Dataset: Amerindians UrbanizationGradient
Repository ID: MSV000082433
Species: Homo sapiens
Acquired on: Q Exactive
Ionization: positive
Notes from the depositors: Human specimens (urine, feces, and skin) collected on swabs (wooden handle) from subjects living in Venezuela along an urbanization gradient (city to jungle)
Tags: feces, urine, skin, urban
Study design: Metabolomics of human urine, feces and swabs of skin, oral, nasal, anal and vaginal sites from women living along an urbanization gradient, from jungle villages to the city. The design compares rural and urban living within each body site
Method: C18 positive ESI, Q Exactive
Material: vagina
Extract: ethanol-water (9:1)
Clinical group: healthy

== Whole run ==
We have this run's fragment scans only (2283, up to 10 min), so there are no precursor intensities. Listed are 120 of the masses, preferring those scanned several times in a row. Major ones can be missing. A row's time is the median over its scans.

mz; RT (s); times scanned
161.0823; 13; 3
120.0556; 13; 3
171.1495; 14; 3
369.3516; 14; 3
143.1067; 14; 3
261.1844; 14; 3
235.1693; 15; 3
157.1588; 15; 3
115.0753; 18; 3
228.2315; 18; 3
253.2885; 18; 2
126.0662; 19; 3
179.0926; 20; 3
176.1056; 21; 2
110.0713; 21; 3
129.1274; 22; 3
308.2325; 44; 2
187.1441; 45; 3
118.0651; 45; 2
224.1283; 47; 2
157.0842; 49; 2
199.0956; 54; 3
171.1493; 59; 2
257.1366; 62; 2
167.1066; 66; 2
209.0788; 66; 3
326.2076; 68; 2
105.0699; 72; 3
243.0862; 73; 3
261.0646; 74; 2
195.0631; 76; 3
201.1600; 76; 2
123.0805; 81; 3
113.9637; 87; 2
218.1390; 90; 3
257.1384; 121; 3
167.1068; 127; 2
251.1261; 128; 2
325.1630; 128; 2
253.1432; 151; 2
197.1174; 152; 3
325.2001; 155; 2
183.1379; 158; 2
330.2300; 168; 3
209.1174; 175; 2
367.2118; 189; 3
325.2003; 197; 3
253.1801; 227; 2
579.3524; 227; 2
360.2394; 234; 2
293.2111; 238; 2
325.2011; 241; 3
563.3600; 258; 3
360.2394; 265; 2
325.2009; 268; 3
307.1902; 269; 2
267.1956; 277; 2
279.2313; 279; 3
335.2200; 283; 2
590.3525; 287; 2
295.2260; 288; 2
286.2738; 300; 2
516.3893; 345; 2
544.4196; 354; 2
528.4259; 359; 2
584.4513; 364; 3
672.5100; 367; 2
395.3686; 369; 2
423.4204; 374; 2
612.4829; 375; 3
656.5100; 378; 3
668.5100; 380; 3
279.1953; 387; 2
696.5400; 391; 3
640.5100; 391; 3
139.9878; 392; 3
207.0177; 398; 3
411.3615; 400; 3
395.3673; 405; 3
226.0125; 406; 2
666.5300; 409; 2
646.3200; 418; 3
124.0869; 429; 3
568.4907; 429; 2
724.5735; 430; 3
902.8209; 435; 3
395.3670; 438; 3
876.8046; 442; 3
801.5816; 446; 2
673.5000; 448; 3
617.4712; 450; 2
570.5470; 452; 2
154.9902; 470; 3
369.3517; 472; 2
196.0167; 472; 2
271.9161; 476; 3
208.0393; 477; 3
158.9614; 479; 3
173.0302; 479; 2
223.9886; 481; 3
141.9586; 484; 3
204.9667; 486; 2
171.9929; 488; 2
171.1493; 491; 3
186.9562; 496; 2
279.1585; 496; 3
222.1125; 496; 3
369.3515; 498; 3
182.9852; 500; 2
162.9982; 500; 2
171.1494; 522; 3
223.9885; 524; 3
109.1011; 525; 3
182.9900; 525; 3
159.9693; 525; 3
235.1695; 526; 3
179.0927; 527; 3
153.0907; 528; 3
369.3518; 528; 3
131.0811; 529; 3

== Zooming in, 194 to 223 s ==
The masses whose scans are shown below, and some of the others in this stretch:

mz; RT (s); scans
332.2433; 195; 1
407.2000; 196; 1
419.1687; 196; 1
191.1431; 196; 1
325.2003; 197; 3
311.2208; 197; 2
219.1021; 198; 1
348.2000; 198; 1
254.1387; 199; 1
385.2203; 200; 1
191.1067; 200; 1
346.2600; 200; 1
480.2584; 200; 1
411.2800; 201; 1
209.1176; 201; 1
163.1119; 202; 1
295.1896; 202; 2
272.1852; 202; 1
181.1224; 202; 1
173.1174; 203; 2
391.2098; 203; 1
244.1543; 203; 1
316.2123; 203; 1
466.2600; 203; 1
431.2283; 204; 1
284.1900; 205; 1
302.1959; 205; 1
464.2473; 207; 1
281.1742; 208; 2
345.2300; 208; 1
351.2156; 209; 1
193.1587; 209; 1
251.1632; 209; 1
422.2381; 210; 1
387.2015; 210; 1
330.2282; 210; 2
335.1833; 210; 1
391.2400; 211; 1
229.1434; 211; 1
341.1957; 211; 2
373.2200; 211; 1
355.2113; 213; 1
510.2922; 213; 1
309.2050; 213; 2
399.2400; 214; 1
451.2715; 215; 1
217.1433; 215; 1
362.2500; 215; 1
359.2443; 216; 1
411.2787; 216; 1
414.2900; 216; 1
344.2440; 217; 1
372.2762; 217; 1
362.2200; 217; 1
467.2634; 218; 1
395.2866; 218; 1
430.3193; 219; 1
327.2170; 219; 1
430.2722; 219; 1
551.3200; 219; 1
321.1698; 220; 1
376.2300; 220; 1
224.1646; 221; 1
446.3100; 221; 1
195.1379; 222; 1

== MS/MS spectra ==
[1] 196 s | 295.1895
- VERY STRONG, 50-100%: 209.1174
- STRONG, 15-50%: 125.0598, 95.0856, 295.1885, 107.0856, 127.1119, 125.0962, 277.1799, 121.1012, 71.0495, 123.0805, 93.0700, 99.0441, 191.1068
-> The ion is C17H27O4+.
Annotated peaks:
71.0495: C4H7O+
93.0700: C7H9+
95.0856: C7H11+
99.0441: C5H7O2+
107.0856: C8H11+
125.0598: C7H9O2+
127.1119: C8H15O+
191.1068: C12H15O2+
209.1174: C12H17O3+ (loss of C5H10O)
277.1799: C17H25O3+ (loss of H2O)
295.1885: C17H27O4+ (precursor)

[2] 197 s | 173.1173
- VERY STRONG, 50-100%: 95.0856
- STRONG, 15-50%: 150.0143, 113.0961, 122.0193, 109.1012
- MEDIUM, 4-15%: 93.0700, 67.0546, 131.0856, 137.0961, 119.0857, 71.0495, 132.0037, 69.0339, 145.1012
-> Likely formula C9H16O3 ([M+H]+, ion C9H17O3+).
Annotated peaks:
67.0546: C5H7+
69.0339: C4H5O+
71.0495: C4H7O+
93.0700: C7H9+
95.0856: C7H11+ (loss of C2H6O3)
109.1012: C8H13+ (loss of CH2O2 + H2O)
113.0961: C7H13O+ (loss of C2H4O2)
119.0857: C9H11+ (loss of 3 H2O)
137.0961: C9H13O+ (loss of 2 H2O)

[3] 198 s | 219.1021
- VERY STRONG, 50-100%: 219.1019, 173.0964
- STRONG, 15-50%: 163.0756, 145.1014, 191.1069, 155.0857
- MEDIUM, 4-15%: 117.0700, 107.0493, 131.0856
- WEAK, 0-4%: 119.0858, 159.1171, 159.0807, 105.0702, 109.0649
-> The ion is C13H15O3+. Likely class: Phenylpropanoic acids.
Annotated peaks:
105.0702: C8H9+
107.0493: C7H7O+
109.0649: C7H9O+
117.0700: C9H9+
119.0858: C9H11+
131.0856: C10H11+ (loss of C3H4O3)
145.1014: C11H13+ (loss of C2H2O3)
155.0857: C12H11+ (loss of CH2O2 + H2O)
159.0807: C11H11O+ (loss of C2H4O2)
163.0756: C10H11O2+ (loss of C3H4O)
173.0964: C12H13O+ (loss of CH2O2)
191.1069: C12H15O2+ (loss of CO)
219.1019: C13H15O3+ (precursor)

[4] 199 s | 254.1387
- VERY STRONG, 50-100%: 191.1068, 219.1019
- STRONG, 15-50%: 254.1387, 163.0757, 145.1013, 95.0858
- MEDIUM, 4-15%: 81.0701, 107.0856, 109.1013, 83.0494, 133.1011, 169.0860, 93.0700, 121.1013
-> The ion is C13H20NO4+.
Annotated peaks:
81.0701: C6H9+
83.0494: C5H7O+
93.0700: C7H9+
95.0858: C7H11+
107.0856: C8H11+
109.1013: C8H13+
145.1013: C11H13+
163.0757: C10H11O2+ (loss of C3H9NO2)
169.0860: C9H13O3+ (loss of C4H7NO)
191.1068: C12H15O2+ (loss of CH5NO2)
219.1019: C13H15O3+ (loss of H2O + NH3)
254.1387: C13H20NO4+ (precursor)

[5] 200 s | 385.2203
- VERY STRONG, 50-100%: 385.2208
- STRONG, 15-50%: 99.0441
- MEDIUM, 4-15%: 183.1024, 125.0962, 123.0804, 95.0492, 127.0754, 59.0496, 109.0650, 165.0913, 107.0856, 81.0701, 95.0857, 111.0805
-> The ion is C20H33O7+. This ion alone may not settle the call.
Annotated peaks:
59.0496: C3H7O+
81.0701: C6H9+
95.0492: C6H7O+
95.0857: C7H11+
99.0441: C5H7O2+
107.0856: C8H11+
109.0650: C7H9O+
111.0805: C7H11O+
127.0754: C7H11O2+
165.0913: C10H13O2+
183.1024: C10H15O3+
385.2208: C20H33O7+ (precursor)

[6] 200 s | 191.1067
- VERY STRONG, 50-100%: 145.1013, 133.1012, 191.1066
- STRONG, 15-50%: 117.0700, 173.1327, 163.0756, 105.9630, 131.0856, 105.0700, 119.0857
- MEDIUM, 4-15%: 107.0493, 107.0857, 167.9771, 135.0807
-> The ion is C12H15O2+. May be an in-source fragment.
Annotated peaks:
105.0700: C8H9+ (loss of C4H6O2)
107.0493: C7H7O+ (loss of C5H8O)
107.0857: C8H11+ (loss of C4H4O2)
117.0700: C9H9+ (loss of C3H6O2)
119.0857: C9H11+ (loss of C3H4O2)
131.0856: C10H11+ (loss of C2H4O2)
135.0807: C9H11O+ (loss of C3H4O)
145.1013: C11H13+ (loss of CH2O2)
163.0756: C10H11O2+ (loss of C2H4)
191.1066: C12H15O2+ (precursor)

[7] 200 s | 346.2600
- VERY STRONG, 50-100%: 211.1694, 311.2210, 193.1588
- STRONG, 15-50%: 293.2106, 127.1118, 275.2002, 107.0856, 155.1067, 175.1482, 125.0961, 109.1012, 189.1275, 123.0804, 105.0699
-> Likely formula C18H32O5 ([M+NH4]+, ion C18H36NO5+).
Annotated peaks:
105.0699: C8H9+
107.0856: C8H11+
109.1012: C8H13+
127.1118: C8H15O+
155.1067: C9H15O2+
175.1482: C13H19+
189.1275: C13H17O+
211.1694: C13H23O2+
275.2002: C18H27O2+
293.2106: C18H29O3+ (loss of 2 H2O + NH3)
311.2210: C18H31O4+ (loss of H2O + NH3)

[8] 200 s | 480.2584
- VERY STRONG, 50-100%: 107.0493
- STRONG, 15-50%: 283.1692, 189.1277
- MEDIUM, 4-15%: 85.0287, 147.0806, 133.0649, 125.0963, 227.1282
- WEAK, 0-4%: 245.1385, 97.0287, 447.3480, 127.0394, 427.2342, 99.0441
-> Tentative: 2-[1,7-bis(4-hydroxyphenyl)heptan-3-yloxy]-6-(hydroxymethyl)oxane-3,4,5-triol (C25H34O8, [M+NH4]+), OCC1OC(OC(CCCCc2ccc(O)cc2)CCc2ccc(O)cc2)C(O)C(O)C1O, or a close isomer. Class: Phenylpropanoids and polyketides / Diarylheptanoids.
Annotated peaks:
85.0287: C4H5O2+
107.0493: C7H7O+
133.0649: C9H9O+
147.0806: C10H11O+
189.1277: C13H17O+
283.1692: C19H23O2+

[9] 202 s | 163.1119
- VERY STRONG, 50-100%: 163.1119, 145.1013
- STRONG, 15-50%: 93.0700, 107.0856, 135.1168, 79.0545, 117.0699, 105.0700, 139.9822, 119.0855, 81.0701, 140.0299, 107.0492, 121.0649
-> The ion is C11H15O+.
Annotated peaks:
79.0545: C6H7+ (loss of C5H8O)
81.0701: C6H9+ (loss of C5H6O)
93.0700: C7H9+ (loss of C4H6O)
105.0700: C8H9+ (loss of C3H6O)
107.0492: C7H7O+ (loss of C4H8)
107.0856: C8H11+ (loss of C3H4O)
117.0699: C9H9+ (loss of C2H6O)
119.0855: C9H11+ (loss of C2H4O)
121.0649: C8H9O+ (loss of C3H6)
135.1168: C10H15+ (loss of CO)
145.1013: C11H13+ (loss of H2O)
163.1119: C11H15O+ (precursor)

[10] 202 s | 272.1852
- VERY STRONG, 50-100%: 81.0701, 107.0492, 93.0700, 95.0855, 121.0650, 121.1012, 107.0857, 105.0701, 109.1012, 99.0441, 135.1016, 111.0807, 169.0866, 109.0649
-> The ion is C14H26NO4+.
Annotated peaks:
81.0701: C6H9+
93.0700: C7H9+
95.0855: C7H11+
99.0441: C5H7O2+
105.0701: C8H9+
107.0492: C7H7O+
107.0857: C8H11+
109.0649: C7H9O+
109.1012: C8H13+
111.0807: C7H11O+
121.0650: C8H9O+
135.1016: C6H15O3+
169.0866: C9H13O3+

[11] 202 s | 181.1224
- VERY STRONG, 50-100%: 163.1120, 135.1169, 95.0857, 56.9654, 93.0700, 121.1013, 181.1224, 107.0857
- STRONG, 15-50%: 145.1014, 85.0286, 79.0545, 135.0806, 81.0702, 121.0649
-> The ion is C11H17O2+.
Annotated peaks:
79.0545: C6H7+
81.0702: C6H9+
85.0286: C4H5O2+ (loss of C7H12)
93.0700: C7H9+ (loss of C4H8O2)
95.0857: C7H11+ (loss of C4H6O2)
107.0857: C8H11+ (loss of C3H6O2)
121.0649: C8H9O+ (loss of C3H8O)
135.0806: C9H11O+ (loss of C2H6O)
135.1169: C10H15+ (loss of CH2O2)
145.1014: C11H13+ (loss of 2 H2O)
163.1120: C11H15O+ (loss of H2O)
181.1224: C11H17O2+ (precursor)

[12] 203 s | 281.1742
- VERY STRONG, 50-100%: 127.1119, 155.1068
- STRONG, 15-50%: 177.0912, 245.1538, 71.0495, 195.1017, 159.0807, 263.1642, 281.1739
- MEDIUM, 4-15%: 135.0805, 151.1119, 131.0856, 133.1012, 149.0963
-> The ion is C16H25O4+.
Annotated peaks:
71.0495: C4H7O+
127.1119: C8H15O+
131.0856: C10H11+
135.0805: C9H11O+
149.0963: C10H13O+
151.1119: C10H15O+
155.1068: C9H15O2+
177.0912: C11H13O2+
195.1017: C11H15O3+ (loss of C5H10O)
245.1538: C16H21O2+ (loss of 2 H2O)
263.1642: C16H23O3+ (loss of H2O)
281.1739: C16H25O4+ (precursor)

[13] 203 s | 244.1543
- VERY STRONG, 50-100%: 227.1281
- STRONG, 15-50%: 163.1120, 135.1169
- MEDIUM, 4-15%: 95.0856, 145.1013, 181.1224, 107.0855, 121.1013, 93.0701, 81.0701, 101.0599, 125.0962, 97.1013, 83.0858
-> The ion is C12H22NO4+.
Annotated peaks:
81.0701: C6H9+
83.0858: C6H11+
93.0701: C7H9+
95.0856: C7H11+
97.1013: C7H13+
101.0599: C5H9O2+
107.0855: C8H11+
135.1169: C10H15+
145.1013: C11H13+
163.1120: C11H15O+
181.1224: C11H17O2+ (loss of CH5NO2)
227.1281: C12H19O4+ (loss of NH3)

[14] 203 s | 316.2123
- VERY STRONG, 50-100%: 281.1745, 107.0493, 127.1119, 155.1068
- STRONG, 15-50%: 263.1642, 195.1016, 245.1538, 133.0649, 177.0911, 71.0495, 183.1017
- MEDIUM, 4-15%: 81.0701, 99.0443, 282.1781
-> Likely formula C16H26O5 ([M+NH4]+, ion C16H30NO5+).
Annotated peaks:
71.0495: C4H7O+
81.0701: C6H9+
99.0443: C5H7O2+
107.0493: C7H7O+
127.1119: C8H15O+
133.0649: C9H9O+
155.1068: C9H15O2+
183.1017: C10H15O3+
245.1538: C16H21O2+
263.1642: C16H23O3+ (loss of 2 H2O + NH3)
281.1745: C16H25O4+ (loss of H2O + NH3)

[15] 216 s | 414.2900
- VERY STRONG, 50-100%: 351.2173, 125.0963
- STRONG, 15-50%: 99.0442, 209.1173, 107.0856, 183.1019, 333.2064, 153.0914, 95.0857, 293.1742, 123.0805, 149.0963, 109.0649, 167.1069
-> Small ions: 149.0963 C10H13O+, 109.0649 C7H9O+, 107.0856 C8H11+, 99.0442 C5H7O2+, 95.0857 C7H11+.

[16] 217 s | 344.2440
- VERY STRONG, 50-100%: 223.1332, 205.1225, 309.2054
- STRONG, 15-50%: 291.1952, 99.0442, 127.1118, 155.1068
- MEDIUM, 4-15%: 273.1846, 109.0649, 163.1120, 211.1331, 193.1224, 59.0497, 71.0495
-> Likely formula C18H30O5 ([M+NH4]+, ion C18H34NO5+).
Annotated peaks:
59.0497: C3H7O+
71.0495: C4H7O+
99.0442: C5H7O2+
109.0649: C7H9O+
127.1118: C8H15O+
155.1068: C9H15O2+
163.1120: C11H15O+
211.1331: C12H19O3+
273.1846: C18H25O2+
291.1952: C18H27O3+ (loss of 2 H2O + NH3)
309.2054: C18H29O4+ (loss of H2O + NH3)

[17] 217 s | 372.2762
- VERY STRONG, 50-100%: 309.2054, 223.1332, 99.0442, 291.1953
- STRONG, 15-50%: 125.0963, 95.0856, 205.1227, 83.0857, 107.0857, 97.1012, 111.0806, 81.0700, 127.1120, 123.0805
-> Best ion formula, uncertain: C20H38NO5+. This scan alone may not settle the call.
Annotated peaks:
81.0700: C6H9+
83.0857: C6H11+
95.0856: C7H11+
97.1012: C7H13+
99.0442: C5H7O2+
107.0857: C8H11+
111.0806: C7H11O+
127.1120: C8H15O+
291.1953: C18H27O3+
309.2054: C18H29O4+

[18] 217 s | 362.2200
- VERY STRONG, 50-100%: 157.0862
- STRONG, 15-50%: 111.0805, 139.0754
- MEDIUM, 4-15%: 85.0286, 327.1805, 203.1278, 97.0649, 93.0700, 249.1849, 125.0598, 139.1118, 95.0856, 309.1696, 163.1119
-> Small ions: 163.1119 C11H15O+, 157.0862 C8H13O3+, 139.1118 C9H15O+, 125.0598 C7H9O2+, 111.0805 C7H11O+, 97.0649 C6H9O+, 95.0856 C7H11+, 93.0700 C7H9+, 85.0286 C4H5O2+.

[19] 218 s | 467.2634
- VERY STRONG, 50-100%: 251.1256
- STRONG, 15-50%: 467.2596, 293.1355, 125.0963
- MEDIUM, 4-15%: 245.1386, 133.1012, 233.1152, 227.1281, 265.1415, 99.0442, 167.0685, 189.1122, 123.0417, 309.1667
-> Best ion formula, uncertain: C25H39O8+. This ion alone may not settle the call.

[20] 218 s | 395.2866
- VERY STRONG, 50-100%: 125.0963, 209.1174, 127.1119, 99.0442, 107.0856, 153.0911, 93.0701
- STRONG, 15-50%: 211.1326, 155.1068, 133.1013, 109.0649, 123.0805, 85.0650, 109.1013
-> Small ions: 155.1068 C9H15O2+, 127.1119 C8H15O+, 109.1013 C8H13+, 109.0649 C7H9O+, 107.0856 C8H11+, 99.0442 C5H7O2+, 93.0701 C7H9+, 85.0650 C5H9O+.

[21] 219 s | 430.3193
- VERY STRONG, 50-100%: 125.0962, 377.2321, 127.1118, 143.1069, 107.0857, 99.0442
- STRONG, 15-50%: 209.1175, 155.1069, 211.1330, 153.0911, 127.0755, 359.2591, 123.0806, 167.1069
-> Likely formula C23H40O6 ([M+NH4]+, ion C23H44NO6+).
Annotated peaks:
99.0442: C5H7O2+
107.0857: C8H11+
127.0755: C7H11O2+
127.1118: C8H15O+
143.1069: C8H15O2+
153.0911: C9H13O2+
155.1069: C9H15O2+
167.1069: C10H15O2+
209.1175: C12H17O3+
211.1330: C12H19O3+
359.2591: C23H35O3+

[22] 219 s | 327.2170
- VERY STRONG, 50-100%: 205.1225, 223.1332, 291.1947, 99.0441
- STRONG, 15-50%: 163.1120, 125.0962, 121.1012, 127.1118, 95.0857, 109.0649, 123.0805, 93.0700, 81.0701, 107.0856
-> Appears at about the same time as scan 16, and together they fit one molecule, C18H30O5, as [M+NH4]+ there and [M+H]+ here. So this ion is probably C18H31O5+.
Annotated peaks:
81.0701: C6H9+
93.0700: C7H9+
95.0857: C7H11+
99.0441: C5H7O2+
107.0856: C8H11+
109.0649: C7H9O+
127.1118: C8H15O+
163.1120: C11H15O+
223.1332: C13H19O3+
291.1947: C18H27O3+ (loss of 2 H2O)

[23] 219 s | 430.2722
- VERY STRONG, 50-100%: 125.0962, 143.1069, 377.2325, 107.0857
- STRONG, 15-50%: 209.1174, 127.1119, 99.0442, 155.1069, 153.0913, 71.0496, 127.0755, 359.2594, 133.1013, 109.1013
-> Best ion formula, uncertain: C24H36N3O4+. This scan alone may not settle the call.
Annotated peaks:
71.0496: C4H7O+
99.0442: C5H7O2+
107.0857: C8H11+
109.1013: C8H13+
127.0755: C7H11O2+
127.1119: C8H15O+
143.1069: C8H15O2+
153.0913: C9H13O2+
155.1069: C9H15O2+
209.1174: C12H17O3+
359.2594: C23H35O3+ (loss of CHN3O)
377.2325: C20H31N3O4+•

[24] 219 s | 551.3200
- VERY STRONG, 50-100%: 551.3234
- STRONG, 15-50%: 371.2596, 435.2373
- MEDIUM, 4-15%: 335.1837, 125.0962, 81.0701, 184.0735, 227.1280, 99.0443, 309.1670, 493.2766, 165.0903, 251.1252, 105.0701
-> Small ions: 105.0701 C8H9+, 99.0443 C5H7O2+, 81.0701 C6H9+.

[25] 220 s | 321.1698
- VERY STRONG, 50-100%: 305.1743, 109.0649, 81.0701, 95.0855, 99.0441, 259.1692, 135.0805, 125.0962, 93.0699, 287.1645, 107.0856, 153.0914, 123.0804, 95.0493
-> Likely formula C18H24O5 ([M+H]+, ion C18H25O5+).
Annotated peaks:
81.0701: C6H9+
93.0699: C7H9+
95.0493: C6H7O+
95.0855: C7H11+
99.0441: C5H7O2+
107.0856: C8H11+
109.0649: C7H9O+
135.0805: C9H11O+
153.0914: C9H13O2+
259.1692: C17H23O2+ (loss of CH2O3)

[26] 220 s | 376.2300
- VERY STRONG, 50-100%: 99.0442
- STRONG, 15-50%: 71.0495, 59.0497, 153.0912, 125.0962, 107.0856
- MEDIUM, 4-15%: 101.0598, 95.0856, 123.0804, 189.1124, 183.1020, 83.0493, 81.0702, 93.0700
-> Candidate ion formulas, none certain: C16H35NNaO7+ 0.69; C22H34NO2S+ 0.31. The first would be C16H35NO7 as [M+Na]+. If C16H35NNaO7+: assigned ions: 189.1124 C9H17O4+, 183.1020 C10H15O3+, 153.0912 C9H13O2+, 107.0856 C8H11+, 101.0598 C5H9O2+, 99.0442 C5H7O2+, 95.0856 C7H11+, 93.0700 C7H9+, 83.0493 C5H7O+, 81.0702 C6H9+, 71.0495 C4H7O+, 59.0497 C3H7O+.

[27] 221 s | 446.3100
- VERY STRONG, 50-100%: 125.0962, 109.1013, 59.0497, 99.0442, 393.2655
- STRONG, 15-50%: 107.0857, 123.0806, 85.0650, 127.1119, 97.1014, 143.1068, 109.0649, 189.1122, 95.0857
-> Likely formula C23H40O7 ([M+NH4]+, ion C23H44NO7+).
Annotated peaks:
59.0497: C3H7O+
85.0650: C5H9O+
95.0857: C7H11+
97.1014: C7H13+
99.0442: C5H7O2+
107.0857: C8H11+
109.0649: C7H9O+
109.1013: C8H13+
127.1119: C8H15O+
143.1068: C8H15O2+
189.1122: C9H17O4+
393.2655: C23H37O5+ (loss of 2 H2O + NH3)

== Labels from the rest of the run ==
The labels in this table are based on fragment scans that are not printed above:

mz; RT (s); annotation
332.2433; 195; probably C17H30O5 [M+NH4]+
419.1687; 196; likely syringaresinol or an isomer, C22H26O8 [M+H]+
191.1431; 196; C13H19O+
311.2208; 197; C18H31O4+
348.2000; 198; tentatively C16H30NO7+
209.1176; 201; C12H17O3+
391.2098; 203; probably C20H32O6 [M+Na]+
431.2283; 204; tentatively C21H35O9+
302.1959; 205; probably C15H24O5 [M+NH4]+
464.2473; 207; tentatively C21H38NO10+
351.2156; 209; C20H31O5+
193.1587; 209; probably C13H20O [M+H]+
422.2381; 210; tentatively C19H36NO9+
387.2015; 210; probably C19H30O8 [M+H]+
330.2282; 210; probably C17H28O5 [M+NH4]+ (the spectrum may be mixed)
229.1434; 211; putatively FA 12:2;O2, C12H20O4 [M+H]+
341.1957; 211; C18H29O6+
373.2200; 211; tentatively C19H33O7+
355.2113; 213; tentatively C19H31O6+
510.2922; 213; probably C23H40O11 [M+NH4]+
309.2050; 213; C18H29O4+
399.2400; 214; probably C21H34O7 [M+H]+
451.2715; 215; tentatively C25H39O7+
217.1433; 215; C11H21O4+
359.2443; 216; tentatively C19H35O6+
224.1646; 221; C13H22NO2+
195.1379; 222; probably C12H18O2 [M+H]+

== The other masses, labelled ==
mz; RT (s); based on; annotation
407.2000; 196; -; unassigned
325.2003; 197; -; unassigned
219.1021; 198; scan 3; C13H15O3+
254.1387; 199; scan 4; C13H20NO4+
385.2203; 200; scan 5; probably C20H33O7+
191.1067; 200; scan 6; C12H15O2+
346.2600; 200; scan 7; probably C18H32O5 [M+NH4]+
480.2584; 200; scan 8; tentatively 2-[1,7-bis(4-hydroxyphenyl)heptan-3-yloxy]-6-(hydroxymethyl)oxane-3,4,5-triol or an isomer, C25H34O8 [M+NH4]+
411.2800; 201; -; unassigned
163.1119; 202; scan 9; C11H15O+
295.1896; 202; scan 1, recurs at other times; C17H27O4+ (perhaps background, or a peak's tail)
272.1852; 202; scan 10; C14H26NO4+
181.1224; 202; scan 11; C11H17O2+
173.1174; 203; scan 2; probably C9H16O3 [M+H]+
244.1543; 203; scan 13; C12H22NO4+
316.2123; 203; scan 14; probably C16H26O5 [M+NH4]+
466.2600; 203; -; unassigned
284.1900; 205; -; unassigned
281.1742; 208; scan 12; C16H25O4+
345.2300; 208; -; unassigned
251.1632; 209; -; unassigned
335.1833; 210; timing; probably [M+Na]+ of the molecule that gives 330.2282 (C17H28O5)
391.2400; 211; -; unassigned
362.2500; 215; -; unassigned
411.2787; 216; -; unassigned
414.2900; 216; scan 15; unassigned
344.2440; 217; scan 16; probably C18H30O5 [M+NH4]+
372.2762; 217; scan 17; tentatively C20H38NO5+
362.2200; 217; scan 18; unassigned
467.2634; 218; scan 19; tentatively C25H39O8+
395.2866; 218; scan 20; unassigned
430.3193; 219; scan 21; probably C23H40O6 [M+NH4]+
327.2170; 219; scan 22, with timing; probably [M+H]+ of the molecule that gives 344.2440 (C18H30O5)
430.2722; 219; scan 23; tentatively C24H36N3O4+
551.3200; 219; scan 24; unassigned
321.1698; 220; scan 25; probably C18H24O5 [M+H]+
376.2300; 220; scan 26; unassigned
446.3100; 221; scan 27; probably C23H40O7 [M+NH4]+

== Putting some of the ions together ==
- At 210 s, 2 masses probably come from one molecule, C17H28O5: 330.2282 [M+NH4]+ and 335.1833 [M+Na]+.
- At 217 s, 2 masses probably come from one molecule, C18H30O5: 344.2440 [M+NH4]+ and 327.2170 [M+H]+.